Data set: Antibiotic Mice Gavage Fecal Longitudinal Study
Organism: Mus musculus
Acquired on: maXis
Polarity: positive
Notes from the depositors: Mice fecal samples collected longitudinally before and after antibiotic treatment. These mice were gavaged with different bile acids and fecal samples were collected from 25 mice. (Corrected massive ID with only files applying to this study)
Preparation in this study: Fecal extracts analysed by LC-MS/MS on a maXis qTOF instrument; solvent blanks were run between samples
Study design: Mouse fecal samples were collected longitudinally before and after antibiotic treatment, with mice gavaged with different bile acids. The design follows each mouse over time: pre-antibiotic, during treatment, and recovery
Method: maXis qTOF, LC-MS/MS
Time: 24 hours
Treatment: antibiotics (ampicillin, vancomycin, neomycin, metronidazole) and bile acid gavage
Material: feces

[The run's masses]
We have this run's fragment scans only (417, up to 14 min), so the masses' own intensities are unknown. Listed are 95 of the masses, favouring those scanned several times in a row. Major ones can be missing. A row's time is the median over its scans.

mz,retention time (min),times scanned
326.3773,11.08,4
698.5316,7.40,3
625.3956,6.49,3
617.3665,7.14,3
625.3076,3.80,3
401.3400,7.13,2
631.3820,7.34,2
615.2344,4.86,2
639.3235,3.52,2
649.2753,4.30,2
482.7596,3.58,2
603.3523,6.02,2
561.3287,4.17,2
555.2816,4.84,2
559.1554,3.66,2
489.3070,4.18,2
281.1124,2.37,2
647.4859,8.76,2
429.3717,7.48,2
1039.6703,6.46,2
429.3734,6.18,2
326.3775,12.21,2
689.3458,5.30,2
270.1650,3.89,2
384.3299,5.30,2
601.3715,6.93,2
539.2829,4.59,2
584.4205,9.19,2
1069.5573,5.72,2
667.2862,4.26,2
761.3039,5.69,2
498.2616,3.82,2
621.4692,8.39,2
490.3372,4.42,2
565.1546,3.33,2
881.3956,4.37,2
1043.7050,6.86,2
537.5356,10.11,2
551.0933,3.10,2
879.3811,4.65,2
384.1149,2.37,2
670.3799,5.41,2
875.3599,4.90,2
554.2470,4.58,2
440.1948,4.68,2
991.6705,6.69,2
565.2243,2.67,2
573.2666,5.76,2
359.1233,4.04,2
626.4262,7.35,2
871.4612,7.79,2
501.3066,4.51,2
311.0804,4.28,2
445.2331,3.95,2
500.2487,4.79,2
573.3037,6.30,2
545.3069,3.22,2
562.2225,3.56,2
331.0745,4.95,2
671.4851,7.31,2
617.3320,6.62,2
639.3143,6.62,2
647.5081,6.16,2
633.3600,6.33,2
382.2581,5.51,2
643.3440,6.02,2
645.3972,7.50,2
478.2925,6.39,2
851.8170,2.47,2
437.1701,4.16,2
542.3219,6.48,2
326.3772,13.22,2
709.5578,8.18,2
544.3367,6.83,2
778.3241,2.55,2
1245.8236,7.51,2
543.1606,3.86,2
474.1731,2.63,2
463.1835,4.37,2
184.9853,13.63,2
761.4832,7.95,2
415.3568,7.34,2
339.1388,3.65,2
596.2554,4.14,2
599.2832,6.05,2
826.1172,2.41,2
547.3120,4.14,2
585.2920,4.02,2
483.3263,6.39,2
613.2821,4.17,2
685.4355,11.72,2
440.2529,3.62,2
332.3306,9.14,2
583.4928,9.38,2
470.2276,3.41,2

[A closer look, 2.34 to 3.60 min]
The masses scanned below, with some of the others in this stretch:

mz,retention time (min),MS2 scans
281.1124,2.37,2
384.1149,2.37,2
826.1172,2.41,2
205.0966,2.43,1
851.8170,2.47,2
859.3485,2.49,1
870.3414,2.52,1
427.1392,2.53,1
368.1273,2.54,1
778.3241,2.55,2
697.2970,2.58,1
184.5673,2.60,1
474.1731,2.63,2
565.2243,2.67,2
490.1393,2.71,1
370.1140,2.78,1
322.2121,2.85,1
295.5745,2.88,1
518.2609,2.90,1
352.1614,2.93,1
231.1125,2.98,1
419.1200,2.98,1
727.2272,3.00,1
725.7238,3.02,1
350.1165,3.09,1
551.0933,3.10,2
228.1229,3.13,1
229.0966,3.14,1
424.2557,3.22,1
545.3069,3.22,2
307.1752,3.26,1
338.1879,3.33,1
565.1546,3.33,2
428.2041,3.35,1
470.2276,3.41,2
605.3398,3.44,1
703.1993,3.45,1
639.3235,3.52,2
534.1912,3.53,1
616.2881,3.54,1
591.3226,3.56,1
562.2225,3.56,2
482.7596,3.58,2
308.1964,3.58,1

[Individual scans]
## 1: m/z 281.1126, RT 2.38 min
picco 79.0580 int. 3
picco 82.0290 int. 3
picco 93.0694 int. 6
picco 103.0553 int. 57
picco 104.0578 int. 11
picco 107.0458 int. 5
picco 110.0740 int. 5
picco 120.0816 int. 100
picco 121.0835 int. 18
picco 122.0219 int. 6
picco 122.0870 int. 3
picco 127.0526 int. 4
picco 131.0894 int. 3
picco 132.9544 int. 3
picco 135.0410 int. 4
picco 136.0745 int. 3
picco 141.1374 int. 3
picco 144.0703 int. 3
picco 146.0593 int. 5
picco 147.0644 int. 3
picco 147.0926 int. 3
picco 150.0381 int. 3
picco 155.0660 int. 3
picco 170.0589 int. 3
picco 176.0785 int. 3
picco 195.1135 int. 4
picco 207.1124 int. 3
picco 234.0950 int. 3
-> C13H17N2O5+; most likely C13H16N2O5 as [M+H]+. No structure assigned. Likely class: Carboxylic acids and derivatives.
Possible structures for C13H16N2O5 [M+H]+ (probability):
H-phe-asp-oh, NC(Cc1ccccc1)C(=O)NC(CC(=O)O)C(=O)O 0.23
Asp-Phe, NC(CC(=O)O)C(=O)NC(Cc1ccccc1)C(=O)O 0.04
CC(NC(=O)NC(Cc1ccccc1)C(=O)O)C(=O)O (in silico) 0.03
other 0.70
Peaks:
m/z 93.0694 C7H9+
m/z 107.0458 C2H7N2O3+
m/z 120.0816 C8H10N+
m/z 146.0593 C9H8NO+

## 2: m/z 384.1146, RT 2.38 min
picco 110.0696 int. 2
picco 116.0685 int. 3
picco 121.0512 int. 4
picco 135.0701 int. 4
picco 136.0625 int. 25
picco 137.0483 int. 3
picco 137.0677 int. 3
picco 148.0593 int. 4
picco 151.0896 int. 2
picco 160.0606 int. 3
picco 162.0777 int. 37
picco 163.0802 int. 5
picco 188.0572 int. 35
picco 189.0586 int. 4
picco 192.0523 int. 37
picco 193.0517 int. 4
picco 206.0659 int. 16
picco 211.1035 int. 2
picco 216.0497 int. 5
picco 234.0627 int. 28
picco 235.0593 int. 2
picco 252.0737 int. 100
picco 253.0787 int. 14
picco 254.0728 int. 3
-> [M+H]+, C14H17N5O8, O=C(O)CC(Nc1ncnc2c1ncn2C1OC(CO)C(O)C1O)C(=O)O, S-N6-succinyladenosine [level 2].
Peaks:
m/z 121.0512 C5H5N4+
m/z 148.0593 C5H10NO4+
m/z 162.0777 C7H8N5+
m/z 188.0572 C8H6N5O+
m/z 234.0627 C9H8N5O3+

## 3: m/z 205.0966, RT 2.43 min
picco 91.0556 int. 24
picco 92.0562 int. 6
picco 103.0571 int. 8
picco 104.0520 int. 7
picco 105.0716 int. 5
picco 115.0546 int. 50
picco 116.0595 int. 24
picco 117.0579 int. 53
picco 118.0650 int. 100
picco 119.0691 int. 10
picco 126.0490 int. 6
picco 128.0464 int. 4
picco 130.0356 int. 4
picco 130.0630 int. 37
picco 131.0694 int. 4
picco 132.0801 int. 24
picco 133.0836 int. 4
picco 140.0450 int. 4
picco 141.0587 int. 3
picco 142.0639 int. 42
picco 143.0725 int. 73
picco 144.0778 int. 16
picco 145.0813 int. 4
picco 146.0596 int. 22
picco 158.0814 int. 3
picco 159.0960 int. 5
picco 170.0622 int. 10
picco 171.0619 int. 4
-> Tryptophan, C11H12N2O2, [M+H]+, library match (level 2). SMILES NC(Cc1c[nH]c2ccccc12)C(=O)O.
Peaks:
m/z 115.0546 C9H7+
m/z 117.0579 C8H7N+•
m/z 118.0650 C8H8N+
m/z 132.0801 C9H10N+
m/z 142.0639 C10H8N+
m/z 143.0725 C10H9N+•
m/z 146.0596 C9H8NO+

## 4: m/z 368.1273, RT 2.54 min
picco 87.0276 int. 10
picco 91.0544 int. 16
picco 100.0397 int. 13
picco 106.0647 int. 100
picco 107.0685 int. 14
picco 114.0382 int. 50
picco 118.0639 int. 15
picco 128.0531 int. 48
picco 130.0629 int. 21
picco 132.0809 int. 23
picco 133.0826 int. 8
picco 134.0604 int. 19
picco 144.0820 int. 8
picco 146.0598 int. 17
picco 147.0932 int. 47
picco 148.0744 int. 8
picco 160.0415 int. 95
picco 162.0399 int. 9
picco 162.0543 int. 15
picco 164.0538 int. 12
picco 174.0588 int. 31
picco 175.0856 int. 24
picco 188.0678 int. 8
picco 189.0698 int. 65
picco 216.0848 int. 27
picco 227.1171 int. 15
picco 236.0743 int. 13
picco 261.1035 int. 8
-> C16H22N3O5S+; most likely C16H21N3O5S as [M+H]+. No structure assigned.
Possible structures for C16H21N3O5S [M+H]+ (probability):
CC1(C)SC(C(NC(=O)C(N)c2ccccc2)C(=O)O)NC1C(=O)O 0.48
other 0.52
Peaks:
m/z 91.0544 C7H7+
m/z 100.0397 C4H6NO2+
m/z 106.0647 C7H8N+
m/z 128.0531 C6H10NS+
m/z 132.0809 C9H10N+
m/z 134.0604 C8H8NO+
m/z 146.0598 C9H8NO+
m/z 160.0415 C6H10NO2S+
m/z 162.0399 C5H8NO5+
m/z 162.0543 C9H8NO2+
m/z 174.0588 C7H12NO2S+
m/z 175.0856 C10H11N2O+
m/z 216.0848 C13H14NS+
m/z 227.1171 C14H15N2O+
m/z 236.0743 C12H14NO2S+

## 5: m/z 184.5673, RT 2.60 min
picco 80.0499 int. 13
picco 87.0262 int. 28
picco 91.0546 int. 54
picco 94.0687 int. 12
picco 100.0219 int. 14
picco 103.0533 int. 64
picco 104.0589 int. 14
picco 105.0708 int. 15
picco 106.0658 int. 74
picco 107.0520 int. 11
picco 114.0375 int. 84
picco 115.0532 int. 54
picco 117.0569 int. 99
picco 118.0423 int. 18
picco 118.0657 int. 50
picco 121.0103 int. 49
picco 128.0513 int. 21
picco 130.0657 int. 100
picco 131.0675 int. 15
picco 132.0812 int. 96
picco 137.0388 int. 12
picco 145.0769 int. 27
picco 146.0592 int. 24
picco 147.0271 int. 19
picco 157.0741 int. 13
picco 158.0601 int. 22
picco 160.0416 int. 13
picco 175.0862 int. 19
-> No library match. No formula scored well.

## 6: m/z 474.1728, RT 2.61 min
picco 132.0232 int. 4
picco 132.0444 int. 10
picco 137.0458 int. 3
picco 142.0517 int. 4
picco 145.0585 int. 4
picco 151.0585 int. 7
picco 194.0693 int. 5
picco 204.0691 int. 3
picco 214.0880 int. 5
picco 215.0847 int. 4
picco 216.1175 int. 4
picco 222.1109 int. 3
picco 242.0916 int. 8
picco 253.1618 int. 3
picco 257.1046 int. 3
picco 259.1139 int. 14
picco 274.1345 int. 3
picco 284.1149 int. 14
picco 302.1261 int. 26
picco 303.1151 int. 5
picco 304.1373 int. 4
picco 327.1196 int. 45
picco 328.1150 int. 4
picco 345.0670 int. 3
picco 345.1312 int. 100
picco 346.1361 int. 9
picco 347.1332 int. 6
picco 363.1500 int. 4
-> Likely Folinic acid, Nc1nc(=O)c2c([nH]1)NCC(CNc1ccc(C(=O)NC(CCC(=O)O)C(=O)O)cc1)N2C=O (C20H23N7O7, [M+H]+).
Possible structures for C20H23N7O7 [M+H]+ (probability):
Folinic acid, Nc1nc(=O)c2c([nH]1)NCC(CNc1ccc(C(=O)NC(CCC(=O)O)C(=O)O)cc1)N2C=O 0.71
CN1C(=O)c2nc(N)nc(=O)n2CC1CNc1ccc(C(=O)NC(CCC(=O)O)C(=O)O)cc1 0.05
10-Formyltetrahydrofolate, Nc1nc2c(c(=O)[nH]1)NC(CN(C=O)c1ccc(C(=O)NC(CCC(=O)O)C(=O)O)cc1)CN2 0.03
other 0.21
Peaks:
m/z 132.0444 C8H6NO+
m/z 242.0916 C13H12N3O2+
m/z 259.1139 C8H15N6O4+
m/z 284.1149 C14H14N5O2+
m/z 345.1312 C15H17N6O4+

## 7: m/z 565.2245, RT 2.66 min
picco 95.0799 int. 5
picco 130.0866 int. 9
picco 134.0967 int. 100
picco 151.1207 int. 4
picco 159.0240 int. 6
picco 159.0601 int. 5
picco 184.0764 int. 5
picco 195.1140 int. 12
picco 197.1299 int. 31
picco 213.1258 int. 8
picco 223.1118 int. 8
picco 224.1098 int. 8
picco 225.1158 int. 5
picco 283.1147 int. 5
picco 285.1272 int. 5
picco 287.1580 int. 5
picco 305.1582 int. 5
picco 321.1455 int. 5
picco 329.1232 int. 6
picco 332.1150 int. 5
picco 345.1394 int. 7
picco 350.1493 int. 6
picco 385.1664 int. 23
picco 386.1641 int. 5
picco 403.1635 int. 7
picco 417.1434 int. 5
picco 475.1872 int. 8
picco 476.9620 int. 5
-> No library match. No formula scored well. Small ions: 134.0967 C9H12N+, 130.0866 C6H12NO2+.

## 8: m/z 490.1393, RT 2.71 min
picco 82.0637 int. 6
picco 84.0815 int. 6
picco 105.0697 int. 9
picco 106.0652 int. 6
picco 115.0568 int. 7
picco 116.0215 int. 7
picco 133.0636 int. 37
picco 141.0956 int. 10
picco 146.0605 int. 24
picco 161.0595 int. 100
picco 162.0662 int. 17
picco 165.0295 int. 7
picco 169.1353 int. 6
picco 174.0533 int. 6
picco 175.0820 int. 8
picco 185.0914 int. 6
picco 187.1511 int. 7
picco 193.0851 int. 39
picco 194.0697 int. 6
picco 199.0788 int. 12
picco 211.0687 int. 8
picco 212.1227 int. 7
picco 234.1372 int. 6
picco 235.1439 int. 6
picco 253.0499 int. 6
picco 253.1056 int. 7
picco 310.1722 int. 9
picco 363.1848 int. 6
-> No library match. No formula scored well. Small ions: 106.0652 C7H8N+, 105.0697 C8H9+, 84.0815 C5H10N+.

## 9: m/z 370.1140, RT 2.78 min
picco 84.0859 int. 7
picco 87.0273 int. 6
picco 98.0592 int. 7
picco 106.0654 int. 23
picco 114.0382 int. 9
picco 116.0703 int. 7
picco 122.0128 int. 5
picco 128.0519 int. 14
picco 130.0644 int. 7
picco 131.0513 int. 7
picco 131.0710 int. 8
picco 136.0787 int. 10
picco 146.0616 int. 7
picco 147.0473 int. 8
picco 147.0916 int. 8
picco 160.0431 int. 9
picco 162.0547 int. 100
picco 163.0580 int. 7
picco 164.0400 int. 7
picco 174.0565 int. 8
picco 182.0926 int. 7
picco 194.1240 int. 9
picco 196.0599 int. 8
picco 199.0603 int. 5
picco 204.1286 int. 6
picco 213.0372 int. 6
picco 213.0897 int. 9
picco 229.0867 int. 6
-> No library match. No formula scored well. Small ions: 147.0916 C9H11N2+, 131.0710 C6H11O3+, 130.0644 C9H8N+, 116.0703 C5H10NO2+, 106.0654 C7H8N+.

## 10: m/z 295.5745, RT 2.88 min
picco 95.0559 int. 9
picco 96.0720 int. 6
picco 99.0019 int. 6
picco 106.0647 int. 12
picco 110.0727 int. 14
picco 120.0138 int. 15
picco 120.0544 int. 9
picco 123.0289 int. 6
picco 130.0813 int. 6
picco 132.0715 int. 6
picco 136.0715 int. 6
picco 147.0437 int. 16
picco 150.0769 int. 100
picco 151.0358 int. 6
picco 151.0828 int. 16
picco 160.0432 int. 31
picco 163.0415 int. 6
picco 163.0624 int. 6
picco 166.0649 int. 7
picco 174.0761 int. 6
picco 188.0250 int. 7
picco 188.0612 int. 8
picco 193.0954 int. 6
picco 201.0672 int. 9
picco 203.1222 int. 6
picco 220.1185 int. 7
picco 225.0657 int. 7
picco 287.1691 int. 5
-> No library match. No formula scored well.

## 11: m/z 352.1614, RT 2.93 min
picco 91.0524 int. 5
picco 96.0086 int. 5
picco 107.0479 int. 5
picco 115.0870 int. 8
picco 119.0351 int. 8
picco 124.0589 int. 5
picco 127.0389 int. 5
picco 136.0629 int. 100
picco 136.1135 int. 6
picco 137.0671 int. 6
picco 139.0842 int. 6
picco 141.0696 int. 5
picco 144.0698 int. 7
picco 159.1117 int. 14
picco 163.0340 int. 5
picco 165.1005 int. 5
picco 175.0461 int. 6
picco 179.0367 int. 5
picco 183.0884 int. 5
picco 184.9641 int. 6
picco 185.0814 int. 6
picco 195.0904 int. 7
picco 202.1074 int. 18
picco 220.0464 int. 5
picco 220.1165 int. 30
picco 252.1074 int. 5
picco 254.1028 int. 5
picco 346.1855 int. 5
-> C15H22N5O5+; most likely C15H21N5O5 as [M+H]+. No structure assigned.
Possible structures for C15H21N5O5 [M+H]+ (probability):
N-2-Hydroxycyclopentyladenosine, OCC1OC(n2cnc3c(NC4CCCC4O)ncnc32)C(O)C1O 0.11
CC(C)CC(=O)Nc1ncnc2c1ncn2C1OC(CO)C(O)C1O 0.07
CC(=CCNc1ncnc2[nH]cnc12)COC1OC(CO)C(O)C1O 0.04
CCCCC(=O)Nc1ncnc2c1ncn2C1OC(CO)C(O)C1O 0.04
other 0.74
Peaks:
m/z 96.0086 C4H2NO2+
m/z 115.0870 C5H11N2O+
m/z 119.0351 C5H3N4+
m/z 127.0389 C6H7O3+
m/z 136.0629 C7H8N2O+•
m/z 141.0696 C11H9+
m/z 159.1117 C7H15N2O2+
m/z 163.0340 C4H7N2O5+
m/z 175.0461 C4H7N4O4+
m/z 195.0904 C13H11N2+
m/z 220.0464 C8H6N5O3+
m/z 252.1074 C10H14N5O3+

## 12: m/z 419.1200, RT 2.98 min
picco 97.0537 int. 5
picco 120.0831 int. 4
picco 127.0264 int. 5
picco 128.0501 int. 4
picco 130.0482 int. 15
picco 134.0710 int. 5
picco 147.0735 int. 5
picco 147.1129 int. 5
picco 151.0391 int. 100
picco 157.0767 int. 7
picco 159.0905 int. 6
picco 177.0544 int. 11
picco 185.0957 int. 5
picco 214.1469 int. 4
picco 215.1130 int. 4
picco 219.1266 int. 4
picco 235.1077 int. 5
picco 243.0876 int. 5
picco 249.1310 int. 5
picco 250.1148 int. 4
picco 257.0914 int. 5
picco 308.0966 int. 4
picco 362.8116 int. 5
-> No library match. Formula candidates: C19H23N4O3S2+ 0.14.

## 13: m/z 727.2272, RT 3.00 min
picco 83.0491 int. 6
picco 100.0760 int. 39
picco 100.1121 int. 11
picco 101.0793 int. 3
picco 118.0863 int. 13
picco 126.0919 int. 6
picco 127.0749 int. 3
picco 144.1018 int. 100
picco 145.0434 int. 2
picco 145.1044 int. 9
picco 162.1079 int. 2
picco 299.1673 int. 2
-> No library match. No formula scored well. Small ions: 126.0919 C7H12NO+, 118.0863 C5H12NO2+, 100.1121 C6H14N+, 100.0760 C5H10NO+.

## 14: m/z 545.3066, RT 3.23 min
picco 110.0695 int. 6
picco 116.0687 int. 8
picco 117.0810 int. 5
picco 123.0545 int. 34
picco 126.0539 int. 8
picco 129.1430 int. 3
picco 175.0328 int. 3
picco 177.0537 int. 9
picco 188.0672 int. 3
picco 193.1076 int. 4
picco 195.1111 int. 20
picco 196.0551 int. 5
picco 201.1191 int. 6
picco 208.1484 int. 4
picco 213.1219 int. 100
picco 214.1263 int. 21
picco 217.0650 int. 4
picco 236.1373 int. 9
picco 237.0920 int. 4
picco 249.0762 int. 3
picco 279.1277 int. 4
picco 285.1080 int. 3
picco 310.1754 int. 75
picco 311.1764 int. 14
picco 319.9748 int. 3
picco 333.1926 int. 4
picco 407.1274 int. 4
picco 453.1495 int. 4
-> C27H41N6O6+; most likely C27H40N6O6 as [M+H]+. No structure assigned.
Peaks:
m/z 123.0545 C6H7N2O+
m/z 126.0539 C6H8NO2+
m/z 177.0537 C10H9O3+
m/z 195.1111 C8H13N5O+•
m/z 310.1754 C15H24N3O4+

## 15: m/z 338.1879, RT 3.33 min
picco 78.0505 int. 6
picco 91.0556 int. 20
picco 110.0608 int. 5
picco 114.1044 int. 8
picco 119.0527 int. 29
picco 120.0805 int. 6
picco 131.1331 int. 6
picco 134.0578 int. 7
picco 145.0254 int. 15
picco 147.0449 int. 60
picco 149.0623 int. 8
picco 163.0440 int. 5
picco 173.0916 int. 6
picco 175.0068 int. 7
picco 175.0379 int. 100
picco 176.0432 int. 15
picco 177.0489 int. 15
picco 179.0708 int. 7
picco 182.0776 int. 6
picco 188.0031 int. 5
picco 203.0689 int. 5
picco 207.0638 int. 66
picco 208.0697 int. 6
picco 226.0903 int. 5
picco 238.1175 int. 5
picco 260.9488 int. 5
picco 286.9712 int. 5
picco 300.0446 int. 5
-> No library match. No formula scored well. Small ions: 120.0805 C8H10N+.

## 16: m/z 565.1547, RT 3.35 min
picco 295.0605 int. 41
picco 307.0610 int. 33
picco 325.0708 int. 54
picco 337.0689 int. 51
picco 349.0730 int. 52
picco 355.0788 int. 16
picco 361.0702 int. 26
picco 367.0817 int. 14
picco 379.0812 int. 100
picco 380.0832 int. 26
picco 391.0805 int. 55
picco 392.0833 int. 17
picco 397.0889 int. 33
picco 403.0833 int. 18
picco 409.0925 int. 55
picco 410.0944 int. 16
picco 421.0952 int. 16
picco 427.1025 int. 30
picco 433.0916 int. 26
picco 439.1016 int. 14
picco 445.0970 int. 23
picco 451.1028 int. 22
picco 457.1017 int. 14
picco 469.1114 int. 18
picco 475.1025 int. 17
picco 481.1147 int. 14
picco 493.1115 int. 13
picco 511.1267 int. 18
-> The ion is C26H29O14+.

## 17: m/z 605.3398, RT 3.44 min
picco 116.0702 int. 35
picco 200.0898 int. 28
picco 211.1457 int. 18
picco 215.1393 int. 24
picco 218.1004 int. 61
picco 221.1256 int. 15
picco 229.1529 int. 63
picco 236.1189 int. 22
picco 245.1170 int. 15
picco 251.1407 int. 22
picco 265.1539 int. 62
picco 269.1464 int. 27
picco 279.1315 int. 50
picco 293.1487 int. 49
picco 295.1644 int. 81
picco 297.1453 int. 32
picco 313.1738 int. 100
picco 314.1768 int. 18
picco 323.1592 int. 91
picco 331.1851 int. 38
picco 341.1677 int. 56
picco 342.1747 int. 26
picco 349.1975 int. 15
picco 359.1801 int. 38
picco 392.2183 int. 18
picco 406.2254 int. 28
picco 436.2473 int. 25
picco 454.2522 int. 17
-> C27H49N4O11+; most likely C27H48N4O11 as [M+H]+. No structure assigned.
Peaks:
m/z 116.0702 C5H10NO2+
m/z 200.0898 C7H12N4O3+•
m/z 215.1393 C10H19N2O3+
m/z 229.1529 C11H21N2O3+
m/z 236.1189 C15H14N3+
m/z 245.1170 C15H17O3+
m/z 251.1407 C16H17N3+•
m/z 265.1539 C14H21N2O3+
m/z 293.1487 C15H21N2O4+
m/z 295.1644 C15H23N2O4+
m/z 297.1453 C14H21N2O5+
m/z 313.1738 C15H25N2O5+
m/z 323.1592 C16H23N2O5+
m/z 331.1851 C15H27N2O6+
m/z 342.1747 C13H28NO9+
m/z 349.1975 C15H29N2O7+
m/z 359.1801 C16H27N2O7+
m/z 392.2183 C22H32O6+•
m/z 436.2473 C24H36O7+•
m/z 454.2522 C22H36N3O7+

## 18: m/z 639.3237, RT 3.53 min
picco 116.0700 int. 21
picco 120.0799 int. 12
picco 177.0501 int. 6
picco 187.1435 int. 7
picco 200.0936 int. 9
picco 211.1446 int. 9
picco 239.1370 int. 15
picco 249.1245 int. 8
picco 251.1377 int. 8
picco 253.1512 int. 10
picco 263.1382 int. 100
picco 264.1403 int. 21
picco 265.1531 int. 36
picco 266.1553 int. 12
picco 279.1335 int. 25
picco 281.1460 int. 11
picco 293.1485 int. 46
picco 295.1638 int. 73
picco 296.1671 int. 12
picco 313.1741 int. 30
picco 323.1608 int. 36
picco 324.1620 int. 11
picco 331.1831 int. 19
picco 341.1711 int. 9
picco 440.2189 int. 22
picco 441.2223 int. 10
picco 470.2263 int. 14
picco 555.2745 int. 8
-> Ion formula probably C30H47N4O11+.
Possible structures for C30H46N4O11 [M+H]+ (probability):
CC(C)CC(NC(=O)C(NCC(=O)C(O)C(O)C(O)CO)C(C)O)C(=O)NC(Cc1ccccc1)C(=O)N1CCCC1C(=O)O (in silico) 0.14
other 0.86
Peaks:
m/z 116.0700 C5H10NO2+
m/z 120.0799 C8H10N+
m/z 177.0501 C5H9N2O5+
m/z 187.1435 C9H19N2O2+
m/z 211.1446 C11H19N2O2+
m/z 249.1245 C13H17N2O3+
m/z 251.1377 C13H19N2O3+
m/z 253.1512 C8H21N4O5+
m/z 263.1382 C14H19N2O3+
m/z 265.1531 C14H21N2O3+
m/z 279.1335 C14H19N2O4+
m/z 281.1460 C9H21N4O6+
m/z 293.1485 C15H21N2O4+
m/z 295.1638 C15H23N2O4+
m/z 313.1741 C15H25N2O5+
m/z 323.1608 C16H23N2O5+
m/z 331.1831 C10H27N4O8+
m/z 341.1711 C16H25N2O6+
m/z 440.2189 C26H32O6+•

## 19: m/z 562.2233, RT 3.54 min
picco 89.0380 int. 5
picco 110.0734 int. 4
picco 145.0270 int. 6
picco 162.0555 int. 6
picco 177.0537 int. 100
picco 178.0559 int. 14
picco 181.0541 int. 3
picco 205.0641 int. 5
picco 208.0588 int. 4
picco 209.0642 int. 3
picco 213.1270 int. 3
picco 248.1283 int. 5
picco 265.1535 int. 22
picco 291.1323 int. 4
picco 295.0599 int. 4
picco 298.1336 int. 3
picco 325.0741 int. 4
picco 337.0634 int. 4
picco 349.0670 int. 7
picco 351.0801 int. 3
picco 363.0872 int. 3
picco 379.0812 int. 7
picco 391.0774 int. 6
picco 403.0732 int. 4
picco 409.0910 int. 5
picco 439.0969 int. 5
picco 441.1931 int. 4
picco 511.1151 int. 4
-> C27H36N3O8S+; most likely C27H35N3O8S as [M+H]+. No structure assigned. Likely class: Cinnamic acids and derivatives.
Possible structures for C27H35N3O8S [M+H]+ (probability):
COc1cc(C=CC(=O)NCCCCNC(=O)CC(SCC(N)C(=O)O)c2ccc(O)c(OC)c2)ccc1O (in silico) 0.17
other 0.83
Peaks:
m/z 89.0380 C7H5+
m/z 162.0555 C9H8NO2+
m/z 177.0537 C10H9O3+
m/z 248.1283 C14H18NO3+
m/z 265.1535 C14H21N2O3+
m/z 349.0670 C15H13N2O8+

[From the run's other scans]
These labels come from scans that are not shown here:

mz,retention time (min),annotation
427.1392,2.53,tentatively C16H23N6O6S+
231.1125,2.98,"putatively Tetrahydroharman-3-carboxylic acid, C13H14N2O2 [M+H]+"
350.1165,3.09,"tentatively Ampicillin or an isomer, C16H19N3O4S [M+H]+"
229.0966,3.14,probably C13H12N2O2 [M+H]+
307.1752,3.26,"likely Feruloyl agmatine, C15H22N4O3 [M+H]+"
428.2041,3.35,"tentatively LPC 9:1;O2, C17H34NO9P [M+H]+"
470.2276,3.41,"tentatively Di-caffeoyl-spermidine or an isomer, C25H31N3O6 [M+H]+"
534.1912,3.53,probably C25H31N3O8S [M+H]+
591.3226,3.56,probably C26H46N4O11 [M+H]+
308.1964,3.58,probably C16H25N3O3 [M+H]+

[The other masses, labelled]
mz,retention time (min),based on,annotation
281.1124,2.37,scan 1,probably C13H16N2O5 [M+H]+
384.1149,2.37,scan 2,"putatively S-N6-succinyladenosine, C14H17N5O8 [M+H]+"
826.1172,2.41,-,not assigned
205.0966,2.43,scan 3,"putatively Tryptophan, C11H12N2O2 [M+H]+"
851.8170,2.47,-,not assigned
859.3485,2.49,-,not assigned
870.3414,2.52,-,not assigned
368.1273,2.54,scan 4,probably C16H21N3O5S [M+H]+
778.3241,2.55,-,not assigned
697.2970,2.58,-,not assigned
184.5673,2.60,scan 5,not assigned
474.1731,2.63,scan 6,"likely Folinic acid, C20H23N7O7 [M+H]+"
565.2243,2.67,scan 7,not assigned
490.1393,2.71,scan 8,not assigned
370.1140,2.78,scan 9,not assigned
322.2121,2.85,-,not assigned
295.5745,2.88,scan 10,not assigned
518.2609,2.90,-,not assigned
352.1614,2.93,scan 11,probably C15H21N5O5 [M+H]+
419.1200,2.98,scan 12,not assigned
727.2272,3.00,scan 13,not assigned
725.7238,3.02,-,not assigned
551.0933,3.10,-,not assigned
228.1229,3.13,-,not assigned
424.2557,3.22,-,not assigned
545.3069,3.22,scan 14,probably C27H40N6O6 [M+H]+
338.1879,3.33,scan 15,not assigned
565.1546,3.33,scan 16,probably C26H29O14+
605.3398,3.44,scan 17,probably C27H48N4O11 [M+H]+
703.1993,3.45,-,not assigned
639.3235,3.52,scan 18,tentatively C30H47N4O11+
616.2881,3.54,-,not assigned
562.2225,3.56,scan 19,probably C27H35N3O8S [M+H]+
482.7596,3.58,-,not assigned